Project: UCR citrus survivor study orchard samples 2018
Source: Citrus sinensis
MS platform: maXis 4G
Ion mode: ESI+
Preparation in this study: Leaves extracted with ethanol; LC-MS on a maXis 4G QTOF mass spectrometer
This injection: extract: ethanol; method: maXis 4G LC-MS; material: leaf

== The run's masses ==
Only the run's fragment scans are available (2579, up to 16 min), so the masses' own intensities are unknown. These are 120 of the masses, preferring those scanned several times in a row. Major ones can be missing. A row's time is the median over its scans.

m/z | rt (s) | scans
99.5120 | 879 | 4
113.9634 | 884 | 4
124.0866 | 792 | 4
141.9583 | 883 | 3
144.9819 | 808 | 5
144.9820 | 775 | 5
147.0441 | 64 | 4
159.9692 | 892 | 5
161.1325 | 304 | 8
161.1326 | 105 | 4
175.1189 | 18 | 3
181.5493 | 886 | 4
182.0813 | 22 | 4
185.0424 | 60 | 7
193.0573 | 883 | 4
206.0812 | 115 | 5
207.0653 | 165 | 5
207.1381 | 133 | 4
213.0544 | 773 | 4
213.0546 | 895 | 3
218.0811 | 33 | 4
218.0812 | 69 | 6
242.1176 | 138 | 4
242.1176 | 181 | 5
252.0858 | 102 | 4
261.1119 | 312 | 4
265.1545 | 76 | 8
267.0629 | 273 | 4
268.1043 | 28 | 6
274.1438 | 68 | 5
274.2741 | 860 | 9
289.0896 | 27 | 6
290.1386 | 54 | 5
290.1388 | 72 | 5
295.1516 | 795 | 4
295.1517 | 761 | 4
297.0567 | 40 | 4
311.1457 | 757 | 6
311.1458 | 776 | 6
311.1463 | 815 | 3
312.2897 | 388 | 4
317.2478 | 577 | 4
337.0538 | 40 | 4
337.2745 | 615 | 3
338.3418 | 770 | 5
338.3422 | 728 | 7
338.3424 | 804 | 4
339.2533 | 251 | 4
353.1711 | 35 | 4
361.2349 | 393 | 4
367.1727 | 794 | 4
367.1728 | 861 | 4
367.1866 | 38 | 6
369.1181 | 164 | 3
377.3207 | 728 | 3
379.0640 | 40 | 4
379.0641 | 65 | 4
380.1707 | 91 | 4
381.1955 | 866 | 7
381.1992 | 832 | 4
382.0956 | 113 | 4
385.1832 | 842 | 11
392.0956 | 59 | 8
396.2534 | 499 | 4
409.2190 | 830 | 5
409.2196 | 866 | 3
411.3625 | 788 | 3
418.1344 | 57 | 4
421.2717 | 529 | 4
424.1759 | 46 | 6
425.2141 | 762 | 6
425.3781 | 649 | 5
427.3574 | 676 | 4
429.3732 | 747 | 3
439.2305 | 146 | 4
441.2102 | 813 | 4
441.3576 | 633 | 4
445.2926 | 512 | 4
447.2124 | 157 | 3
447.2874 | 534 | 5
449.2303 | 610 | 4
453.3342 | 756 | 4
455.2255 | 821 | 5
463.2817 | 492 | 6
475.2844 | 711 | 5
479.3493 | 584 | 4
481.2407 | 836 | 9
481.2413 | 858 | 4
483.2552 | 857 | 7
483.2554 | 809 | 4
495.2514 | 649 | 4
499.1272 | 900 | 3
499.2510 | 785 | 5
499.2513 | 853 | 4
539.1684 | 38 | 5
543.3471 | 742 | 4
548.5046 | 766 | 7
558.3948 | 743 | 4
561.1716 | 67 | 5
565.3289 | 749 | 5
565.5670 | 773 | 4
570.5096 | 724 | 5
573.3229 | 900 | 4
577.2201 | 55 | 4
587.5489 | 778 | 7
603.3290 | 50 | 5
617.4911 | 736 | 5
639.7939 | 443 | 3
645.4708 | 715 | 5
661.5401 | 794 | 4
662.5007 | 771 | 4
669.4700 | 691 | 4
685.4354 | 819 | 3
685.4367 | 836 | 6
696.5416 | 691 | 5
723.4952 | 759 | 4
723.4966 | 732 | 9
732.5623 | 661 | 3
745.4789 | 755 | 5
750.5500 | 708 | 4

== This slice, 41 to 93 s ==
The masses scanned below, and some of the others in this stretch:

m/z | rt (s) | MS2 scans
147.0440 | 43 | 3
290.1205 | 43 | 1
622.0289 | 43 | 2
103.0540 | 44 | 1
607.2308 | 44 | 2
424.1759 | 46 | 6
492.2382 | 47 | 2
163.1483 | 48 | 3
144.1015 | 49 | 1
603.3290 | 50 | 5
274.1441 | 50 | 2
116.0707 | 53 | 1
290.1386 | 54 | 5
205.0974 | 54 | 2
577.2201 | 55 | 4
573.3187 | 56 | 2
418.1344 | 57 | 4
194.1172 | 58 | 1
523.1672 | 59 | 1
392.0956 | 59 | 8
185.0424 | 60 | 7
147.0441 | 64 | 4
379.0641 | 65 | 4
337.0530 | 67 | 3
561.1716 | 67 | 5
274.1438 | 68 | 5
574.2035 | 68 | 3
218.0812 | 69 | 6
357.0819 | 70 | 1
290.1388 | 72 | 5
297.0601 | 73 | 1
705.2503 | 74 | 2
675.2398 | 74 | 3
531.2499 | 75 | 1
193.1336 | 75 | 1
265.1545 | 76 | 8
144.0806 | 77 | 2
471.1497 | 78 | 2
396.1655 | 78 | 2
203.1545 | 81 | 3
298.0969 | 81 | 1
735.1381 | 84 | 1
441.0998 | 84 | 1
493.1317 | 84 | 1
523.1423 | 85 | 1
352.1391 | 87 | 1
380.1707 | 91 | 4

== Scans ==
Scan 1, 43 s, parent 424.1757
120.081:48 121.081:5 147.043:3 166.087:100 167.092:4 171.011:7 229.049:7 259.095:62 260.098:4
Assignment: Likely formula C24H25NO6 ([M+H]+, ion C24H26NO6+).
Assigned peaks: 120.081: C8H10N+; 166.087: C9H12NO2+; 229.049: C13H9O4+; 259.095: C15H15O4+

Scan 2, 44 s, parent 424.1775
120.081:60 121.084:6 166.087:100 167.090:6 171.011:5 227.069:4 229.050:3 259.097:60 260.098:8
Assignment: Likely formula C24H25NO6 ([M+H]+, ion C24H26NO6+).
Assigned peaks: 120.081: C8H10N+; 166.087: C9H12NO2+; 259.097: C15H15O4+

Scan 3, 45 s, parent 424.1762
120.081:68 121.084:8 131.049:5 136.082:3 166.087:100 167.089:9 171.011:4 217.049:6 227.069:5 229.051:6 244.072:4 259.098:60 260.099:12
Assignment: Likely formula C24H25NO6 ([M+H]+, ion C24H26NO6+).
Assigned peaks: 120.081: C8H10N+; 131.049: C9H7O+; 166.087: C9H12NO2+; 217.049: C12H9O4+; 229.051: C13H9O4+; 259.098: C15H15O4+

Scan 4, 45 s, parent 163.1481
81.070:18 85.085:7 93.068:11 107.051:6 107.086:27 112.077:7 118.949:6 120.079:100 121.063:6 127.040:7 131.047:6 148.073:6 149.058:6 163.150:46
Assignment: Neutral losses: C4H8 to 107.086. Fragments with one fitting formula: 107.086 C8H11+, 81.070 C6H9+.

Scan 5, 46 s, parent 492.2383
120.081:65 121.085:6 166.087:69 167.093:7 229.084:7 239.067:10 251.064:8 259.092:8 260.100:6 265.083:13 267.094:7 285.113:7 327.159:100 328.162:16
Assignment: Likely formula C29H33NO6 ([M+H]+, ion C29H34NO6+).
Assigned peaks: 120.081: C8H10N+; 166.087: C9H12NO2+; 285.113: C17H17O4+; 327.159: C20H23O4+

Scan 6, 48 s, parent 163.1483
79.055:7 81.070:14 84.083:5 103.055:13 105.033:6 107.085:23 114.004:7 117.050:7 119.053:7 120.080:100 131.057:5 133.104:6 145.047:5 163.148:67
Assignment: Neutral losses: C4H8 to 107.085. Fragments with one fitting formula: 107.085 C8H11+, 81.070 C6H9+, 79.055 C6H7+.

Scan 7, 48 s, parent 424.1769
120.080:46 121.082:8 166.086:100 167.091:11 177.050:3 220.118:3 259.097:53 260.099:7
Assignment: Likely formula C24H25NO6 ([M+H]+, ion C24H26NO6+).
Assigned peaks: 120.080: C8H10N+; 166.086: C9H12NO2+; 259.097: C15H15O4+

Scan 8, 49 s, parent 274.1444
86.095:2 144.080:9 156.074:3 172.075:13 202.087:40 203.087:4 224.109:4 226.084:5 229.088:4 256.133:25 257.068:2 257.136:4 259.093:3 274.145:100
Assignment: Ion formula C16H20NO3+; adduct and structure open. A better scan would help confirm this.
Assigned peaks: 144.080: C10H10N+; 172.075: C11H10NO+; 202.087: C12H12NO2+ (loss of C4H8O); 256.133: C16H18NO2+ (loss of H2O); 274.145: C16H20NO3+ (precursor)
Structure candidates, most likely first: Edulinine, COc1c(CC(O)C(C)(C)O)c(=O)n(C)c2ccccc12 as [M+H-H2O]+: 0.24; Orijanone, COc1c(CC(=O)C(C)C)c(=O)n(C)c2ccccc12 as [M+H]+: 0.03; not listed: 0.73

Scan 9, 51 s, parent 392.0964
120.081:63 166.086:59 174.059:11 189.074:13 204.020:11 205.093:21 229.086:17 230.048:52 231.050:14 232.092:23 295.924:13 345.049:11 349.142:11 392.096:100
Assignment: Fragments with one fitting formula: 120.081 C8H10N+. Possible markers: 120.081 (phenylalanine immonium).

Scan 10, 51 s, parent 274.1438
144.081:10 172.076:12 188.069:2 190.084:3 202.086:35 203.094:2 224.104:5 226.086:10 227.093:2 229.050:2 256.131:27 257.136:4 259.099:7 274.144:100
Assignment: Ion formula C16H20NO3+; adduct and structure open. A better scan would help confirm this.
Assigned peaks: 144.081: C10H10N+; 172.076: C11H10NO+; 202.086: C12H12NO2+ (loss of C4H8O); 226.086: C14H12NO2+; 274.144: C16H20NO3+ (precursor)
Structure candidates, most likely first: Edulinine, COc1c(CC(O)C(C)(C)O)c(=O)n(C)c2ccccc12 as [M+H-H2O]+: 0.08; C=C(C)C(O)Cc1c(OC)c2ccccc2n(C)c1=O as [M+H]+: 0.03; not listed: 0.89

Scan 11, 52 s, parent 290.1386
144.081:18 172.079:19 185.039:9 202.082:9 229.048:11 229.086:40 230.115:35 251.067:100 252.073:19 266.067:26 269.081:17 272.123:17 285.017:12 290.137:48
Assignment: Ion formula probably C16H20NO4+. Much of the strong signal is not assigned to this ion.

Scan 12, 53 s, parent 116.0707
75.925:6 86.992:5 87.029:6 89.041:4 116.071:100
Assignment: Ion formula probably C5H10NO2+.

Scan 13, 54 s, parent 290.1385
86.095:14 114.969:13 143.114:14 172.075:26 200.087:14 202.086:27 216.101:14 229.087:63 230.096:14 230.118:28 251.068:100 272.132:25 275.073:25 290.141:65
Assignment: Neutral losses: C2H4O2 to 230.118.

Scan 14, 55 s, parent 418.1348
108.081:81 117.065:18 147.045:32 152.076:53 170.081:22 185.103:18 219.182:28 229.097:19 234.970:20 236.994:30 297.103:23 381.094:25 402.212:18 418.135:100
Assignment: Ion formula probably C17H24NO11+. A better scan would help confirm this.

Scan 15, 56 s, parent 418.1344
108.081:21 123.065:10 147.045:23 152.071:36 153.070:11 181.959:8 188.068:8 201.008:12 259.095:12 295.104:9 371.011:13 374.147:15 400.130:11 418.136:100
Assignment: Likely formula C17H23NO11 ([M+H]+, ion C17H24NO11+).

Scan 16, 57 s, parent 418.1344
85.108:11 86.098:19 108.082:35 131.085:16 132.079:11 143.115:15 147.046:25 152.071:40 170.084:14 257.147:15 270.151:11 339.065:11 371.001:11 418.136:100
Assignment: Ion formula probably C17H24NO11+. A better scan would help confirm this.

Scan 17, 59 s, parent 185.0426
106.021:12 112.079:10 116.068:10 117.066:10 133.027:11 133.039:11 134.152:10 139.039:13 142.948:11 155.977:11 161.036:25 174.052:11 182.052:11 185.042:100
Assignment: Unknown.

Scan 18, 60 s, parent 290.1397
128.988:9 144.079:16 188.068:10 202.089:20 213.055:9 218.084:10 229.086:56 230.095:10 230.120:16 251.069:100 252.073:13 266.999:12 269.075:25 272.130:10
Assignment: Ion formula probably C16H20NO4+. A better scan would help confirm this. Much of the strong signal is not assigned to this ion.

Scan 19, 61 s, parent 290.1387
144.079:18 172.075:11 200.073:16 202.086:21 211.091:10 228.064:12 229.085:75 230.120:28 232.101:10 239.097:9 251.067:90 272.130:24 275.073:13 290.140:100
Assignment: Ion formula probably C16H20NO4+.

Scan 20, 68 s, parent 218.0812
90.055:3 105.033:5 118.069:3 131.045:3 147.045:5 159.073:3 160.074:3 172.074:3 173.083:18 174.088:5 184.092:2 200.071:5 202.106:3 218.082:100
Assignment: Likely formula C12H11NO3 ([M+H]+, ion C12H12NO3+). Class: Quinolines and derivatives.
Assigned peaks: 105.033: C7H5O+; 147.045: C9H7O2+ (loss of C3H5NO); 173.083: C11H11NO+•; 200.071: C12H10NO2+ (loss of H2O); 218.082: C12H12NO3+ (precursor)

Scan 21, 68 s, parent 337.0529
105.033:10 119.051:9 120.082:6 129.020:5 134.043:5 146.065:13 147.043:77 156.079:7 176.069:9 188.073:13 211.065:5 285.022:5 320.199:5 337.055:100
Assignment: Ion formula probably C13H14NaO9+. A better scan would help confirm this.
Assigned peaks: 105.033: C7H5O+; 147.043: C9H7O2+; 285.022: C9H10NaO9+ (loss of C4H4); 337.055: C13H14NaO9+ (precursor)
Structure candidates for C13H14O9 [M+Na]+, most likely first: Norbergenin, O=C1OC2C(OC(CO)C(O)C2O)c2c1cc(O)c(O)c2O: 0.13; not listed: 0.87

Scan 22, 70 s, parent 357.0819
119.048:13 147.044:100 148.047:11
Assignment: [M+H]+ of C15H16O10; probably Coumaroyl + C6H9O8, O=C(C=Cc1ccc(O)cc1)OC(C(=O)O)C(O)C(O)C(O)C(=O)O or a near isomer.
Assigned peaks: 119.048: C8H7O+; 147.044: C9H7O2+
Structure candidates for C15H16O10 [M+H]+, most likely first: Coumaroyl + C6H9O8, O=C(C=Cc1ccc(O)cc1)OC(C(=O)O)C(O)C(O)C(O)C(=O)O: 0.40; not listed: 0.60

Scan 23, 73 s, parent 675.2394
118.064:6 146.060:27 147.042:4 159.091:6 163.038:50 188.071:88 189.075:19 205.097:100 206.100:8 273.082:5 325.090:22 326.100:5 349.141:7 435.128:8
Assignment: Ion formula probably C32H39N2O14+.
Assigned peaks: 118.064: C8H8N+; 146.060: C9H8NO+; 159.091: C10H11N2+; 163.038: C9H7O3+; 188.071: C11H10NO2+; 205.097: C11H13N2O2+; 273.082: C8H17O10+; 435.128: C21H23O10+

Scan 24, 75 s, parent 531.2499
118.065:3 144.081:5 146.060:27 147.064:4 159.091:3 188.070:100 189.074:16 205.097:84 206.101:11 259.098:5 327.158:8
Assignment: Likely formula C31H34N2O6 ([M+H]+, ion C31H35N2O6+).
Assigned peaks: 144.081: C10H10N+; 146.060: C9H8NO+; 188.070: C11H10NO2+; 205.097: C11H13N2O2+; 327.158: C20H23O4+

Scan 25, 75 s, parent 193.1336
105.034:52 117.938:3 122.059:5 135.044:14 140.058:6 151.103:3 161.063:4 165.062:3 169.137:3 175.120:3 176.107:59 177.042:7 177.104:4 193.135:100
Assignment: Candidate ion formulas, none certain: C11H17N2O+, score 0.91. Top candidate: [M+H]+ of C11H16N2O. Under C11H17N2O+: peaks explained: 176.107 C11H14NO+, 105.034 C7H5O+. Neutral losses: NH3 to 176.107.

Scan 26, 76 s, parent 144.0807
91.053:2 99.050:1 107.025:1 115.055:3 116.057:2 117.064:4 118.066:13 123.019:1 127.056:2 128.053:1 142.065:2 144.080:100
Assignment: Ion formula C10H10N+; adduct and structure open. Possibly formed in the source.
Assigned peaks: 91.053: C7H7+ (loss of C3H3N); 115.055: C9H7+ (loss of CH3N); 118.066: C8H8N+ (loss of C2H2); 144.080: C10H10N+ (precursor)

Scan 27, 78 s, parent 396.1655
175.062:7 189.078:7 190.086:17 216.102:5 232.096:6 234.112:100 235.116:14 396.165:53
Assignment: Likely formula C19H25NO8 ([M+H]+, ion C19H26NO8+).
Assigned peaks: 190.086: C11H12NO2+; 216.102: C13H14NO2+; 232.096: C13H14NO3+; 234.112: C13H16NO3+; 396.165: C19H26NO8+ (precursor)
Structure candidates for C19H25NO8 [M+H]+, most likely first: CC(O)Cc1cc(=O)c2cc(OC3OC(CO)C(O)C(O)C3O)ccc2n1C (in silico): 0.12; not listed: 0.88

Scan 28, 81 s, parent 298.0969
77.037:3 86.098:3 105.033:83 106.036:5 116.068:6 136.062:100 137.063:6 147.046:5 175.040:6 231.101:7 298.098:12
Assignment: [M+H]+ of C11H15N5O3S, probably 5'-methylthioadenosine, CSCC1OC(n2cnc3c(N)ncnc32)C(O)C1O.
Assigned peaks: 105.033: C7H5O+; 136.062: C5H6N5+ protonated adenine; 298.098: C11H16N5O3S+ (precursor)
Structure candidates for C11H15N5O3S [M+H]+, most likely first: 5'-methylthioadenosine, CSCC1OC(n2cnc3c(N)ncnc32)C(O)C1O: 0.76; not listed: 0.24

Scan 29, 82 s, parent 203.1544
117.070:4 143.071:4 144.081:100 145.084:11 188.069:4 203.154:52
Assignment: Ion formula C13H19N2+; adduct and structure open. Class: Indoles and derivatives.
Assigned peaks: 117.070: C9H9+ (loss of C4H10N2); 144.081: C10H10N+ (loss of C3H9N); 203.154: C13H19N2+ (precursor)

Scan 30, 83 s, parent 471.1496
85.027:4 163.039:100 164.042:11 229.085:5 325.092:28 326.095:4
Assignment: Likely formula C21H26O12 ([M+H]+, ion C21H27O12+).
Assigned peaks: 163.039: C9H7O3+; 229.085: C14H13O3+; 325.092: C15H17O8+
Structure candidates for C21H26O12 [M+H]+, most likely first: CC1OC(OCC2OC(Oc3ccc4ccc(=O)oc4c3)C(O)C(O)C2O)C(O)C(O)C1O: 0.43; CC1OC(OC2C(Oc3ccc4ccc(=O)oc4c3)OC(CO)C(O)C2O)C(O)C(O)C1O: 0.06; not listed: 0.51

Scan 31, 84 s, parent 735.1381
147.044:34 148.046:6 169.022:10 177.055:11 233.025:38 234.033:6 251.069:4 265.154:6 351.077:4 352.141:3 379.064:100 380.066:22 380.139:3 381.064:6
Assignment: Ion formula C30H32NaO20+; adduct and structure open.
Assigned peaks: 147.044: C9H7O2+; 177.055: C10H9O3+; 379.064: C15H16NaO10+

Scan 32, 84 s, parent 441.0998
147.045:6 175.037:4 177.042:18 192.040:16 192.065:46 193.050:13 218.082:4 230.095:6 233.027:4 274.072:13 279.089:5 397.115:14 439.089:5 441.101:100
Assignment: Ion formula C17H22NaO12+; adduct and structure open. A better scan would help confirm this.

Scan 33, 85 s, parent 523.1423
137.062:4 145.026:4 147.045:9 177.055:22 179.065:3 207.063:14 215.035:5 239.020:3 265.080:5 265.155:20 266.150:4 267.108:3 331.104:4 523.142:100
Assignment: Likely formula C22H28O13 ([M+Na]+, ion C22H28NaO13+). A better scan would help confirm this.
Assigned peaks: 145.026: C7H6NaO2+; 147.045: C9H7O2+; 177.055: C10H9O3+; 207.063: C9H12NaO4+; 215.035: C12H7O4+; 265.155: C17H22NaO+; 267.108: C10H19O8+; 331.104: C14H19O9+; 523.142: C22H28NaO13+ (precursor)
Structure candidates for C22H28O13 [M+Na]+, most likely first: Cc1cc(=O)c2c(O)cc(OC3OC(C)C(OC4OC(CO)C(O)C(O)C4O)C(O)C3O)cc2o1: 0.10; not listed: 0.90

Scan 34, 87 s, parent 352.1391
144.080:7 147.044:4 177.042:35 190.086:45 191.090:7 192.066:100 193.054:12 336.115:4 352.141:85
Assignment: Ion formula probably C17H22NO7+. A better scan would help confirm this.
Assigned peaks: 144.080: C10H10N+; 147.044: C9H7O2+; 177.042: C9H7NO3+•; 190.086: C11H12NO2+; 192.066: C10H10NO3+; 352.141: C17H22NO7+ (precursor)

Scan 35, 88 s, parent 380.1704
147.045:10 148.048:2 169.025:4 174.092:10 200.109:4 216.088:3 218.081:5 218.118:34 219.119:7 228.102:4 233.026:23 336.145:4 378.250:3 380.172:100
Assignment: Likely formula C19H25NO7 ([M+H]+, ion C19H26NO7+).
Assigned peaks: 147.045: C9H7O2+; 174.092: C11H12NO+; 218.081: C12H12NO3+; 218.118: C13H16NO2+; 228.102: C14H14NO2+; 336.145: C17H22NO6+ (loss of C2H4O); 380.172: C19H26NO7+ (precursor)

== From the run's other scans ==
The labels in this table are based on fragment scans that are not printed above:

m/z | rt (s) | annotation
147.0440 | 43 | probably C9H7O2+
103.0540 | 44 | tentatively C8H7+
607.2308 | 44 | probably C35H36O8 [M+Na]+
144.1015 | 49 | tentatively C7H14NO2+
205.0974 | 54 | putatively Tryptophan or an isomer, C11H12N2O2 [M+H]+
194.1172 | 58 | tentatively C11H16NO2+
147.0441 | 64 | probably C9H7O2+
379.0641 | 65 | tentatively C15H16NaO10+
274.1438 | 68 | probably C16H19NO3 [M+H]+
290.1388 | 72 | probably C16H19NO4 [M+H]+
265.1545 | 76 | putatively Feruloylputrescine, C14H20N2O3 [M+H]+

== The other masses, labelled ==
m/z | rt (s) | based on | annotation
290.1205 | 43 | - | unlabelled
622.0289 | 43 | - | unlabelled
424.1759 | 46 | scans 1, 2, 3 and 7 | probably C24H25NO6 [M+H]+
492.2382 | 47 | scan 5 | probably C29H33NO6 [M+H]+
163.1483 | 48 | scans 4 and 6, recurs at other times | unlabelled (perhaps background, or a peak's tail)
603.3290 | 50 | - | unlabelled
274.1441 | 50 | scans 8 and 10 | probably C16H20NO3+
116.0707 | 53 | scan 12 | tentatively C5H10NO2+
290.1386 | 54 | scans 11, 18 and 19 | tentatively C16H20NO4+ (the spectrum may be mixed)
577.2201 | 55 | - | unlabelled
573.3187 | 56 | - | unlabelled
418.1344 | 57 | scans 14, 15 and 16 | probably C17H23NO11 [M+H]+
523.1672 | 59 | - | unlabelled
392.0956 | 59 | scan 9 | unlabelled
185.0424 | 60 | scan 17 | unlabelled
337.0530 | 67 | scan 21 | tentatively C13H14NaO9+
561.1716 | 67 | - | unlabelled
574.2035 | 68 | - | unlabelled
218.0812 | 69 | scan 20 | probably C12H11NO3 [M+H]+
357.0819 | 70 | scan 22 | likely Coumaroyl + C6H9O8 or an isomer, C15H16O10 [M+H]+
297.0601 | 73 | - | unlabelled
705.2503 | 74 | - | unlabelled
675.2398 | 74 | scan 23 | tentatively C32H39N2O14+
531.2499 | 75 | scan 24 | probably C31H34N2O6 [M+H]+
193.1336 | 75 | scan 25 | unlabelled
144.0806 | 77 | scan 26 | C10H10N+
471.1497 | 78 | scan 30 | probably C21H26O12 [M+H]+
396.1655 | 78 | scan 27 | probably C19H25NO8 [M+H]+
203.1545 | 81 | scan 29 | C13H19N2+
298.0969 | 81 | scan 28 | likely 5'-methylthioadenosine, C11H15N5O3S [M+H]+
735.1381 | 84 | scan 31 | C30H32NaO20+
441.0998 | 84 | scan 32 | probably C17H22NaO12+
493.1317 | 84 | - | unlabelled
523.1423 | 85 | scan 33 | probably C22H28O13 [M+Na]+
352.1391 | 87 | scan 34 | tentatively C17H22NO7+
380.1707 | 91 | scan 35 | probably C19H25NO7 [M+H]+